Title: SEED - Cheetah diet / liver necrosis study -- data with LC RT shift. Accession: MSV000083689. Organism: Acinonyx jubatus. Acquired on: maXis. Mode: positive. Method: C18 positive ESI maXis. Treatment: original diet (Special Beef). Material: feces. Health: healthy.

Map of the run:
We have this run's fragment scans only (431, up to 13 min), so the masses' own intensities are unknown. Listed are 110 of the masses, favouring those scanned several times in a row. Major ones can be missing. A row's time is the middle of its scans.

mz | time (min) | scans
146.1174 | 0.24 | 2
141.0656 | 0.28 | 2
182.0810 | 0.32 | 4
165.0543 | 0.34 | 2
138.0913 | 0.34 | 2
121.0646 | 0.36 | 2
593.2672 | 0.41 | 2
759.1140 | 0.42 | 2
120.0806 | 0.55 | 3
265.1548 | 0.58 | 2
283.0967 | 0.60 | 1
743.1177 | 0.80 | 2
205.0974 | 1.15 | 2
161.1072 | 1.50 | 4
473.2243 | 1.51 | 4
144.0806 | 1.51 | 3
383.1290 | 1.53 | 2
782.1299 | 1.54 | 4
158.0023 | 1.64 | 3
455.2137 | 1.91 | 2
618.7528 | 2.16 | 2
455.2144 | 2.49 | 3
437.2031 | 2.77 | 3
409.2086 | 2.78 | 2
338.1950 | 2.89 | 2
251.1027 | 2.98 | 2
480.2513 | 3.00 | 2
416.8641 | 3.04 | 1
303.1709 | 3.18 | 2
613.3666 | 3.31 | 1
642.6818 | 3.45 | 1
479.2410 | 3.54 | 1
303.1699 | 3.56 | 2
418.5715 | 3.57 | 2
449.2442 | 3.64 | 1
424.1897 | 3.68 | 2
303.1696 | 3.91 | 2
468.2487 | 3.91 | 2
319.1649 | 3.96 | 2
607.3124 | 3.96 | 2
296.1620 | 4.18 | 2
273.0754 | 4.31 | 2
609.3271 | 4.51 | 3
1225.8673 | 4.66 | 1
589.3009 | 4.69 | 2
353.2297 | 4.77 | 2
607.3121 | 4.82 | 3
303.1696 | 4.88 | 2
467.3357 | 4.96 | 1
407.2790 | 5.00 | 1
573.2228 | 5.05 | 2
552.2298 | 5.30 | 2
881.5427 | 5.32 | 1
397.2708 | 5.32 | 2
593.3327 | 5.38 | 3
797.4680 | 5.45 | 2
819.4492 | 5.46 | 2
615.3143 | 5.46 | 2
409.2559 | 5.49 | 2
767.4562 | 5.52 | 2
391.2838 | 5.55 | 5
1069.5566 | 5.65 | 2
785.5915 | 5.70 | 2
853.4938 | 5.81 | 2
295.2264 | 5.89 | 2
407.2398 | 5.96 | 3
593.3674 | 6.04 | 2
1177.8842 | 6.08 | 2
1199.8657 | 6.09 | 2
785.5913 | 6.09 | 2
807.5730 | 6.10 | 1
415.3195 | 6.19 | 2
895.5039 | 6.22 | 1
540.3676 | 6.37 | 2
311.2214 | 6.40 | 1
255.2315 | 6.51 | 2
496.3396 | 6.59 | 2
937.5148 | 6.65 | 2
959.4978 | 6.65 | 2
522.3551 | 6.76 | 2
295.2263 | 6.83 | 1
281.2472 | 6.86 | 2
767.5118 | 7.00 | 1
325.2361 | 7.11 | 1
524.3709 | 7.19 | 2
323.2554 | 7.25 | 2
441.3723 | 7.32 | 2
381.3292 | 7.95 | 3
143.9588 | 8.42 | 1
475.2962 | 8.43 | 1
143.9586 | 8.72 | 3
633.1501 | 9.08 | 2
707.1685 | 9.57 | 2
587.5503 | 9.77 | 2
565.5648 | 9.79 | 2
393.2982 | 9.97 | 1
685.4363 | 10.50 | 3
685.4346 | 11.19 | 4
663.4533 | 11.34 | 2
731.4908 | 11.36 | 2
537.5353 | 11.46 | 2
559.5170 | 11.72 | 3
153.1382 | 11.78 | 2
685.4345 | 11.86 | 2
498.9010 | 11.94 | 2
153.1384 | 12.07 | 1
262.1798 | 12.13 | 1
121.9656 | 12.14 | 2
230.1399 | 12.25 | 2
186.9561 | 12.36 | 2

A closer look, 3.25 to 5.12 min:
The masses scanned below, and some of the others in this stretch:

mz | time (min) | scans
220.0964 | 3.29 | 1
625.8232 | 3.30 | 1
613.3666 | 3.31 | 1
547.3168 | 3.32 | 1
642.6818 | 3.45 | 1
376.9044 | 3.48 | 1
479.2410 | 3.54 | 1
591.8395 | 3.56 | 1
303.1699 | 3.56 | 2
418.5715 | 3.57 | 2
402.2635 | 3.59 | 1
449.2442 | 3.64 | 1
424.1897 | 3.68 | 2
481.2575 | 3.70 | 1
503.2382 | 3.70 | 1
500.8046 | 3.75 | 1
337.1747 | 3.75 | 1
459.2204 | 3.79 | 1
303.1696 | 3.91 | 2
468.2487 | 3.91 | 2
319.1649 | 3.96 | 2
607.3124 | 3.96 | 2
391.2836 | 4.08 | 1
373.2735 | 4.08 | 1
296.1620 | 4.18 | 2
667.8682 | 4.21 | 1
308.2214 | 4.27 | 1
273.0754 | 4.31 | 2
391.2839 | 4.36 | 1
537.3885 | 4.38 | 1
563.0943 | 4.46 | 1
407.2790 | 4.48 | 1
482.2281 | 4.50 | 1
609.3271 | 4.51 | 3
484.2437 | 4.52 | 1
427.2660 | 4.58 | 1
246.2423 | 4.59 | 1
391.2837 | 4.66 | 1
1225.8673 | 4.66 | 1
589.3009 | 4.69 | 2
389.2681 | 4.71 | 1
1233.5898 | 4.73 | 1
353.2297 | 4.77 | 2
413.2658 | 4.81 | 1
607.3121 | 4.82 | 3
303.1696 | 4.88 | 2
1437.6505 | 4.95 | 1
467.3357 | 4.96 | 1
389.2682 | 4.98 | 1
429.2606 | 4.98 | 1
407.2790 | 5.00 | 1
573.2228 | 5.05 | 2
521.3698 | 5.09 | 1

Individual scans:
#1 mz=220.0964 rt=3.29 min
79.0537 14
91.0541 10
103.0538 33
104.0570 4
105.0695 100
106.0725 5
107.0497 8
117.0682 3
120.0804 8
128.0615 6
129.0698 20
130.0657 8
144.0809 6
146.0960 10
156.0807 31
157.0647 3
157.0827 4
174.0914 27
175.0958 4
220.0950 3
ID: Fragment formulas: 105.0695 C8H9+, 103.0538 C8H7+. Composition C12H14NO3+; not identified further.

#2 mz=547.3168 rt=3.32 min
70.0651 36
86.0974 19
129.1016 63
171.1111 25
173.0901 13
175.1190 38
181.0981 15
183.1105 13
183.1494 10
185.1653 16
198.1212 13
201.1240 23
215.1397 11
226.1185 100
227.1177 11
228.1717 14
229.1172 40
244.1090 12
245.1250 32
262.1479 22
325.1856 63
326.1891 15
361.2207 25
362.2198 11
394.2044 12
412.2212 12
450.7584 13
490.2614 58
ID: Fragments with one fitting formula: 129.1016 C6H13N2O+, 70.0651 C4H8N+.

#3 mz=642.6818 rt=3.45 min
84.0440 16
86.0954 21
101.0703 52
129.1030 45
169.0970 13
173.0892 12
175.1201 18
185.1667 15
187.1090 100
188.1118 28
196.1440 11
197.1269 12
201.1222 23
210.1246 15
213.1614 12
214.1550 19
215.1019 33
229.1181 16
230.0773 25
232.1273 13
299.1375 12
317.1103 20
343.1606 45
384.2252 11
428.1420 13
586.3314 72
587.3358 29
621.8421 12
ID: Fragments with one fitting formula: 169.0970 C8H13N2O2+, 101.0703 C4H9N2O+, 84.0440 C4H6NO+.

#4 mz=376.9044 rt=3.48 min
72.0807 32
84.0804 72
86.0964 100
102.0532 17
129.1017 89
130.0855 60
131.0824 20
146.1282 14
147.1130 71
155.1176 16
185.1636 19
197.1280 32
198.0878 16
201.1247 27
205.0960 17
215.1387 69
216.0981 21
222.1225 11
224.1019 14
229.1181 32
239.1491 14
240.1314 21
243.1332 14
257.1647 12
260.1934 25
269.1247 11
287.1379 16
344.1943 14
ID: Fragments with one fitting formula: 147.1130 C6H15N2O2+, 129.1017 C6H13N2O+, 86.0964 C5H12N+, 84.0804 C5H10N+, 72.0807 C4H10N+.

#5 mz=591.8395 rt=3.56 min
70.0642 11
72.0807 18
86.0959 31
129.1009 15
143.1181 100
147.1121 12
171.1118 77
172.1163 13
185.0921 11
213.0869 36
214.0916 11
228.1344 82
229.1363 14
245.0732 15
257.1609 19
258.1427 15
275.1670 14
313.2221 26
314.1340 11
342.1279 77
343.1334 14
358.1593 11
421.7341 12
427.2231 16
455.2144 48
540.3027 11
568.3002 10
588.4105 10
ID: Fragments with one fitting formula: 147.1121 C6H15N2O2+, 143.1181 C7H15N2O+, 86.0959 C5H12N+, 72.0807 C4H10N+.

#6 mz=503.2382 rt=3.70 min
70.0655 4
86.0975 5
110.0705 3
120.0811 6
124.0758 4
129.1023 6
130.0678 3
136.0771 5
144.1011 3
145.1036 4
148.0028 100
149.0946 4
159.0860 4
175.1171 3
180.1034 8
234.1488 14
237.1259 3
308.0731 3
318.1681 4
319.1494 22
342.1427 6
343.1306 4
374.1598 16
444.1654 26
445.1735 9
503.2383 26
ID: Fragments: 444.1654 C18H31NNaO8S+, 374.1598 C15H29NNaO6S+, 319.1494 C13H23N2O7+, 234.1488 C14H20NO2+. Ion C21H40N2NaO8S+, likely [M+Na]+ of C21H40N2O8S; structure open.
Chance of each structure for C21H40N2O8S [M+Na]+:
C[N+](C)(C)CC(CC(=O)[O-])OC(=O)CCCCCCCCCCC(=O)NCCS(=O)(=O)O (in silico): 0.22
something else: 0.78

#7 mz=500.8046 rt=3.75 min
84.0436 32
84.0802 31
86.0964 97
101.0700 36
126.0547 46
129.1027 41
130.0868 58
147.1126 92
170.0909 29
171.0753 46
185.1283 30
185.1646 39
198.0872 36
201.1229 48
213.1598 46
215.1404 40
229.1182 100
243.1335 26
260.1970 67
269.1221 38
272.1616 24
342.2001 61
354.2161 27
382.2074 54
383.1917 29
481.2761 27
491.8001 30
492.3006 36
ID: Fragments with one fitting formula: 171.0753 C7H11N2O3+, 147.1126 C6H15N2O2+, 126.0547 C6H8NO2+, 86.0964 C5H12N+, 84.0436 C4H6NO+.

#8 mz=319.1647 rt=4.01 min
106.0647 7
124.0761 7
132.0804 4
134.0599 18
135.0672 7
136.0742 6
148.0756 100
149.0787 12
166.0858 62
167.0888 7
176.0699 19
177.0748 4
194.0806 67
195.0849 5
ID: Peaks explained: 194.0806 C10H12NO3+, 166.0858 C9H12NO2+, 148.0756 C9H10NO+. Ion C17H23N2O4+, likely [M+H]+ of C17H22N2O4; structure open.

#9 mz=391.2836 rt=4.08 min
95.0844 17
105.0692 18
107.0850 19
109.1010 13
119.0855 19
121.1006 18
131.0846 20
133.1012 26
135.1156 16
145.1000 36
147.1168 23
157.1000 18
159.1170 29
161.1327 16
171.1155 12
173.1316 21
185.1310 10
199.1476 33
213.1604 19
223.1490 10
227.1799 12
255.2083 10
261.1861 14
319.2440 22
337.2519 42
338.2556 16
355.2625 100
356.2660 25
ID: Neutral losses: H4O2 (two waters) to 355.2625. Putatively cholic acid (C24H40O5, [M+H-H2O]+): CC(CCC(=O)O)C1CCC2C3C(O)CC4CC(O)CCC4(C)C3CC(O)C12C Ambiguous: 3a,4b,7a-trihydroxy-5b-cholanoic acid (CC(CCC(=O)O)C1CCC2C3C(O)CC4C(O)C(O)CCC4(C)C3CCC12C) fits too.

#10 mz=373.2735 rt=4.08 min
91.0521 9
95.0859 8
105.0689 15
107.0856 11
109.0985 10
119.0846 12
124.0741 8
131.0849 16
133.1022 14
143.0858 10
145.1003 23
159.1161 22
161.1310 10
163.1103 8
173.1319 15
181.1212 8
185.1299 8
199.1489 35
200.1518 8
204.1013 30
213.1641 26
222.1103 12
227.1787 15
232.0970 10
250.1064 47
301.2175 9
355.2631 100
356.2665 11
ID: Comes out with scan 9, and the two masses fit one molecule, C24H40O5, as [M+H-H2O]+ there and [M+H-2H2O]+ here. So this ion is probably C24H37O3+.
Chance of each structure for C24H40O5 [M+H-2H2O]+:
cholic acid, CC(CCC(=O)O)C1CCC2C3C(O)CC4CC(O)CCC4(C)C3CC(O)C12C: 0.07
3a,7a,14a-(OH)3-5b-cholanic acid, CC(CCC(=O)O)C1CCC2(O)C3C(O)CC4CC(O)CCC4(C)C3CCC12C: 0.05
something else: 0.88

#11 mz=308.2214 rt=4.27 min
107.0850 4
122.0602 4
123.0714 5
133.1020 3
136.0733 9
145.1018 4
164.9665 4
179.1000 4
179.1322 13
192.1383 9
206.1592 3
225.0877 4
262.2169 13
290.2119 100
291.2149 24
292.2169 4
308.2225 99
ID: Precursor loses CH2O2 to 262.2169. Best ion formula, uncertain: C18H30NO3+. This spectrum alone may not be enough to confirm it.

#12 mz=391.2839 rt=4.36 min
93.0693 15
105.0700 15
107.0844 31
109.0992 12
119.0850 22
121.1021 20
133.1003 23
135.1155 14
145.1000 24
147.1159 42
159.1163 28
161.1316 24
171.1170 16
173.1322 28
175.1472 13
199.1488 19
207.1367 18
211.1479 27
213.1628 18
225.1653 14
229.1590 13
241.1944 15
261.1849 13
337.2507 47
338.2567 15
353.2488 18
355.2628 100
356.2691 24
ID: Losses: H4O2 (two waters) to 355.2628. cholic acid, C24H40O5, [M+H-H2O]+, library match (level 2). SMILES C1CC2(C)C(CC1O)CC(O)C1C2CC(O)C2(C)C(C(C)CCC(=O)O)CCC12 Could also be 3a,4b,7a-trihydroxy-5b-cholanoic acid (CC(CCC(=O)O)C1CCC2C3C(O)CC4C(O)C(O)CCC4(C)C3CCC12C).

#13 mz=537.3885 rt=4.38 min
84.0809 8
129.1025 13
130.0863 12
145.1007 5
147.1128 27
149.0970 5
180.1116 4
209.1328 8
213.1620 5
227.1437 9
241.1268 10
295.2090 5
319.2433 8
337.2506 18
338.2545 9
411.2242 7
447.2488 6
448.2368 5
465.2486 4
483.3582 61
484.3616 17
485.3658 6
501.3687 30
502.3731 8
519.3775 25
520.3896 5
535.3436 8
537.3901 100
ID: Peaks explained: 519.3775 C30H51N2O5+, 501.3687 C30H49N2O4+, 483.3582 C30H47N2O3+, 147.1128 C6H15N2O2+. [M+H]+ of C30H52N2O6. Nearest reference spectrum Lys-CA, CC(CCC(=O)NC(CCCCN)C(=O)O)C1CCC2C3C(O)CC4CC(O)CCC4(C)C3CC(O)C12C; the fit is partial, so an isomer is as likely.

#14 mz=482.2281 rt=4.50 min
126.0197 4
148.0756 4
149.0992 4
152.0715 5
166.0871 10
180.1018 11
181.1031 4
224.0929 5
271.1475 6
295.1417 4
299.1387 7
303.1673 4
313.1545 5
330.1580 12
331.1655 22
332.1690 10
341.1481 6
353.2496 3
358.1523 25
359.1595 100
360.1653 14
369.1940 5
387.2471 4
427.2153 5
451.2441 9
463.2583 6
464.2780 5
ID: Peaks explained: 359.1595 C19H23N2O5+, 331.1655 C18H23N2O4+, 330.1580 C21H20N3O+, 180.1018 C10H14NO2+. Ion C26H32N3O6+, likely [M+H]+ of C26H31N3O6; structure open. Class: Tetrapyrroles and derivatives.

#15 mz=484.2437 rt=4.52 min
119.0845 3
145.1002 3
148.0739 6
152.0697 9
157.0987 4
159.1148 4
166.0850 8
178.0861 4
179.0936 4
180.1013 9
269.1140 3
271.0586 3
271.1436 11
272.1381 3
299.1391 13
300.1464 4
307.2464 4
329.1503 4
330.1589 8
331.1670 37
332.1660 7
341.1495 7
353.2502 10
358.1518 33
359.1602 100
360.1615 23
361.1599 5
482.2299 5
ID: Best ion formula, uncertain: C26H34N3O6+. This spectrum alone may not be enough to confirm it.

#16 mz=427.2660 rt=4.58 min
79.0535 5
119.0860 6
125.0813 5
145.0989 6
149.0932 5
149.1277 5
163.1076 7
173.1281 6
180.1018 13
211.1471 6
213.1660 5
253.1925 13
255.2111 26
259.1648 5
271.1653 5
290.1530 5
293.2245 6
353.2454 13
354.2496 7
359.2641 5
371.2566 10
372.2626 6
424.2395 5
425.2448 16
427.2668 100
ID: Fragments with one fitting formula: 173.1281 C8H17N2O2+, 163.1076 C6H15N2O3+, 149.1277 C6H17N2O2+, 125.0813 C5H9N4+, 79.0535 C6H7+.

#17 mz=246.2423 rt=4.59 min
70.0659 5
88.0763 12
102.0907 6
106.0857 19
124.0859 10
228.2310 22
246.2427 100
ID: Composition C14H32NO2+; not identified further.

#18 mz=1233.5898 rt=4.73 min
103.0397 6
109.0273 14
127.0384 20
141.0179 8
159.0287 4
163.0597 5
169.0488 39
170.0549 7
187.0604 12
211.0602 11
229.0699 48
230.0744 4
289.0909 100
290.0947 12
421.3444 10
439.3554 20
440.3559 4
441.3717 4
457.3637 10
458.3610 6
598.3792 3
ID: Composition C59H93O27+; not identified further.

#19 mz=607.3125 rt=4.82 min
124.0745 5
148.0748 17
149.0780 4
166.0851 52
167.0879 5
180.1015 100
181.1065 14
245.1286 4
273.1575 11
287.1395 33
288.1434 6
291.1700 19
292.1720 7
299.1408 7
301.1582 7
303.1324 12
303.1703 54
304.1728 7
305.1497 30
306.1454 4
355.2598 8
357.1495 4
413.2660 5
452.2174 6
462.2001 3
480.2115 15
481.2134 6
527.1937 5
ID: Assigned ions: 305.1497 C16H21N2O4+, 303.1703 C17H23N2O3+, 291.1700 C16H23N2O3+, 180.1015 C10H14NO2+, 166.0851 C9H12NO2+, 148.0748 C9H10NO+. Ion C33H43N4O7+, likely [M+H]+ of C33H42N4O7; structure open.

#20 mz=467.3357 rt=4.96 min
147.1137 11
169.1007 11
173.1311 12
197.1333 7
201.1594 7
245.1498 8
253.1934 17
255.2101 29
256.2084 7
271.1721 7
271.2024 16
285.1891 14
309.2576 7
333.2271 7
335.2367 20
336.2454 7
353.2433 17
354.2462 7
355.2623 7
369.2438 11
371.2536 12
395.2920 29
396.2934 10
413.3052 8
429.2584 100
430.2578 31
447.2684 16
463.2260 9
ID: Fragment formulas: 395.2920 C27H39O2+, 335.2367 C24H31O+, 255.2101 C19H27+, 173.1311 C13H17+. Ion C27H47O6+, likely [M+H]+ of C27H46O6; structure open. Some main peaks are unassigned, so the spectrum may be mixed.

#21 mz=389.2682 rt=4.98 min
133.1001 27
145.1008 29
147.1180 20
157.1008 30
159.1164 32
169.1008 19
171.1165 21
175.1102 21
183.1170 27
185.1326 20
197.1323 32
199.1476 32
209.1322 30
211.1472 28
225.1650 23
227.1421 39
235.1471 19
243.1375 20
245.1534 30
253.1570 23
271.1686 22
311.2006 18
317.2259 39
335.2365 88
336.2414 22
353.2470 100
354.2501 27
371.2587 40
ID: Precursor loses 2 H2O to 353.2470, 3 H2O to 335.2365. [M+H-H2O]+ of C24H38O5, probably 7-Ketodeoxycholic acid, CC(CCC(=O)O)C1CCC2C3C(=O)CC4CC(O)CCC4(C)C3CC(O)C12C. Class: Steroids and steroid derivatives.
Chance of each structure:
7-Ketodeoxycholic acid, CC(CCC(=O)O)C1CCC2C3C(=O)CC4CC(O)CCC4(C)C3CC(O)C12C as [M+H-H2O]+: 0.74
9(11),(5beta)-Cholenic acid-3alpha-ol-12-one, CC(CCC(=O)O)C1CCC2C3CCC4CC(O)CCC4(C)C3=CC(=O)C12C as [M+H]+: 0.04
something else: 0.22

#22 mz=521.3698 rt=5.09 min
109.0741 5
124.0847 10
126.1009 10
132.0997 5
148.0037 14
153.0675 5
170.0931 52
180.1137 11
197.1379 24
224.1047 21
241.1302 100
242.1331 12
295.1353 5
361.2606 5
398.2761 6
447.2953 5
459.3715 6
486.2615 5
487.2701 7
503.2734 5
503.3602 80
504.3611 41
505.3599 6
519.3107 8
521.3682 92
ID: Ion C28H49N4O5+, likely [M+H]+ of C28H48N4O5; structure open.
Chance of each structure for C28H48N4O5 [M+H]+:
CCCCCCC(O)CC=CCCCCCCCC(=O)NCCC(=O)NC(Cc1cncn1C)C(=O)O (in silico): 0.14
something else: 0.86

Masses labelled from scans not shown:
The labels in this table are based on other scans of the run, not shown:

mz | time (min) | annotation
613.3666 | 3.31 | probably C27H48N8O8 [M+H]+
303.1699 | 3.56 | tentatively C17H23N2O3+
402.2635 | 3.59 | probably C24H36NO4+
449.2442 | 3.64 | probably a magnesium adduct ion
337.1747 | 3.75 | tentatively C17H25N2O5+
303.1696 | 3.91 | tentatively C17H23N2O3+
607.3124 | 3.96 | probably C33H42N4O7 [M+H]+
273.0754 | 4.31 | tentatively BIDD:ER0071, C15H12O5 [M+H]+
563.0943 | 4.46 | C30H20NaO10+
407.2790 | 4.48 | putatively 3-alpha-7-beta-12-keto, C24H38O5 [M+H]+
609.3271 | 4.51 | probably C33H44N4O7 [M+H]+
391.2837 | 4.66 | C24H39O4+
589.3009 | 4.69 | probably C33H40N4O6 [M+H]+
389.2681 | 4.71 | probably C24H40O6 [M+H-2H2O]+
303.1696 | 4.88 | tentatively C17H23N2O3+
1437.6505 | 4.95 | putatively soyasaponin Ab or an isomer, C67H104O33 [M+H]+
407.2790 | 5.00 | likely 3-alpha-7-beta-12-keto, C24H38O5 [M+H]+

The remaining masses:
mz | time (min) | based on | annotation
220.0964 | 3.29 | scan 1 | C12H14NO3+
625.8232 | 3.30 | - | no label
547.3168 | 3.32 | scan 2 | no label
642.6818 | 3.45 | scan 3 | no label
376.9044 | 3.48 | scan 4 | no label
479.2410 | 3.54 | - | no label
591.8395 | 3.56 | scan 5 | no label
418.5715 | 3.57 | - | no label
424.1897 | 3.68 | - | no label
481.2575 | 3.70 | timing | probably [M+H]+ of the molecule that gives 503.2382 (C21H40N2O8S)
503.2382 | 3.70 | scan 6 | probably C21H40N2O8S [M+Na]+
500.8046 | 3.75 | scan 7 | no label
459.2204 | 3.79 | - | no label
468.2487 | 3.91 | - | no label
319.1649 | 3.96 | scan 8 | probably C17H22N2O4 [M+H]+
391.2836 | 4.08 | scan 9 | putatively cholic acid or an isomer, C24H40O5 [M+H-H2O]+
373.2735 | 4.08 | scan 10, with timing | probably [M+H-2H2O]+ of the molecule that gives 391.2836 (putatively cholic acid or an isomer)
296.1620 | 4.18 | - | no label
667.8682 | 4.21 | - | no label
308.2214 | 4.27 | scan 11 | tentatively C18H30NO3+
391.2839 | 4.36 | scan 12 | putatively cholic acid or an isomer, C24H40O5 [M+H-H2O]+
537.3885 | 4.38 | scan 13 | tentatively Lys-CA or an isomer, C30H52N2O6 [M+H]+
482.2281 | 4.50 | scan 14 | probably C26H31N3O6 [M+H]+
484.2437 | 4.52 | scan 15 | tentatively C26H34N3O6+
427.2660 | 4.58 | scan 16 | no label
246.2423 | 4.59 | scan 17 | C14H32NO2+
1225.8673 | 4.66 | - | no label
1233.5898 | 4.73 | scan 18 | C59H93O27+
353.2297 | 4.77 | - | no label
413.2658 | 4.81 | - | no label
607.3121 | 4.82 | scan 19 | probably C33H42N4O7 [M+H]+
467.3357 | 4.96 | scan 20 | probably C27H46O6 [M+H]+ (the spectrum may be mixed)
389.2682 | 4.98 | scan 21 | likely 7-Ketodeoxycholic acid, C24H38O5 [M+H-H2O]+
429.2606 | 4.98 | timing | probably [M+Na]+ of the molecule that gives 407.2790 (likely 3-alpha-7-beta-12-keto)
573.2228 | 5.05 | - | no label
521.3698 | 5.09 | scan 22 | probably C28H48N4O5 [M+H]+

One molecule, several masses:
- At 3.70 min, 2 masses probably come from one molecule, C21H40N2O8S: 503.2382 [M+Na]+ and 481.2575 [M+H]+.
- At 4.08 min, 2 masses probably come from one molecule, putatively cholic acid or an isomer (C24H40O5): 391.2836 [M+H-H2O]+ and 373.2735 [M+H-2H2O]+.
- At 5.00 min, 2 masses probably come from one molecule, likely 3-alpha-7-beta-12-keto (C24H38O5): 407.2790 [M+H]+ and 429.2606 [M+Na]+.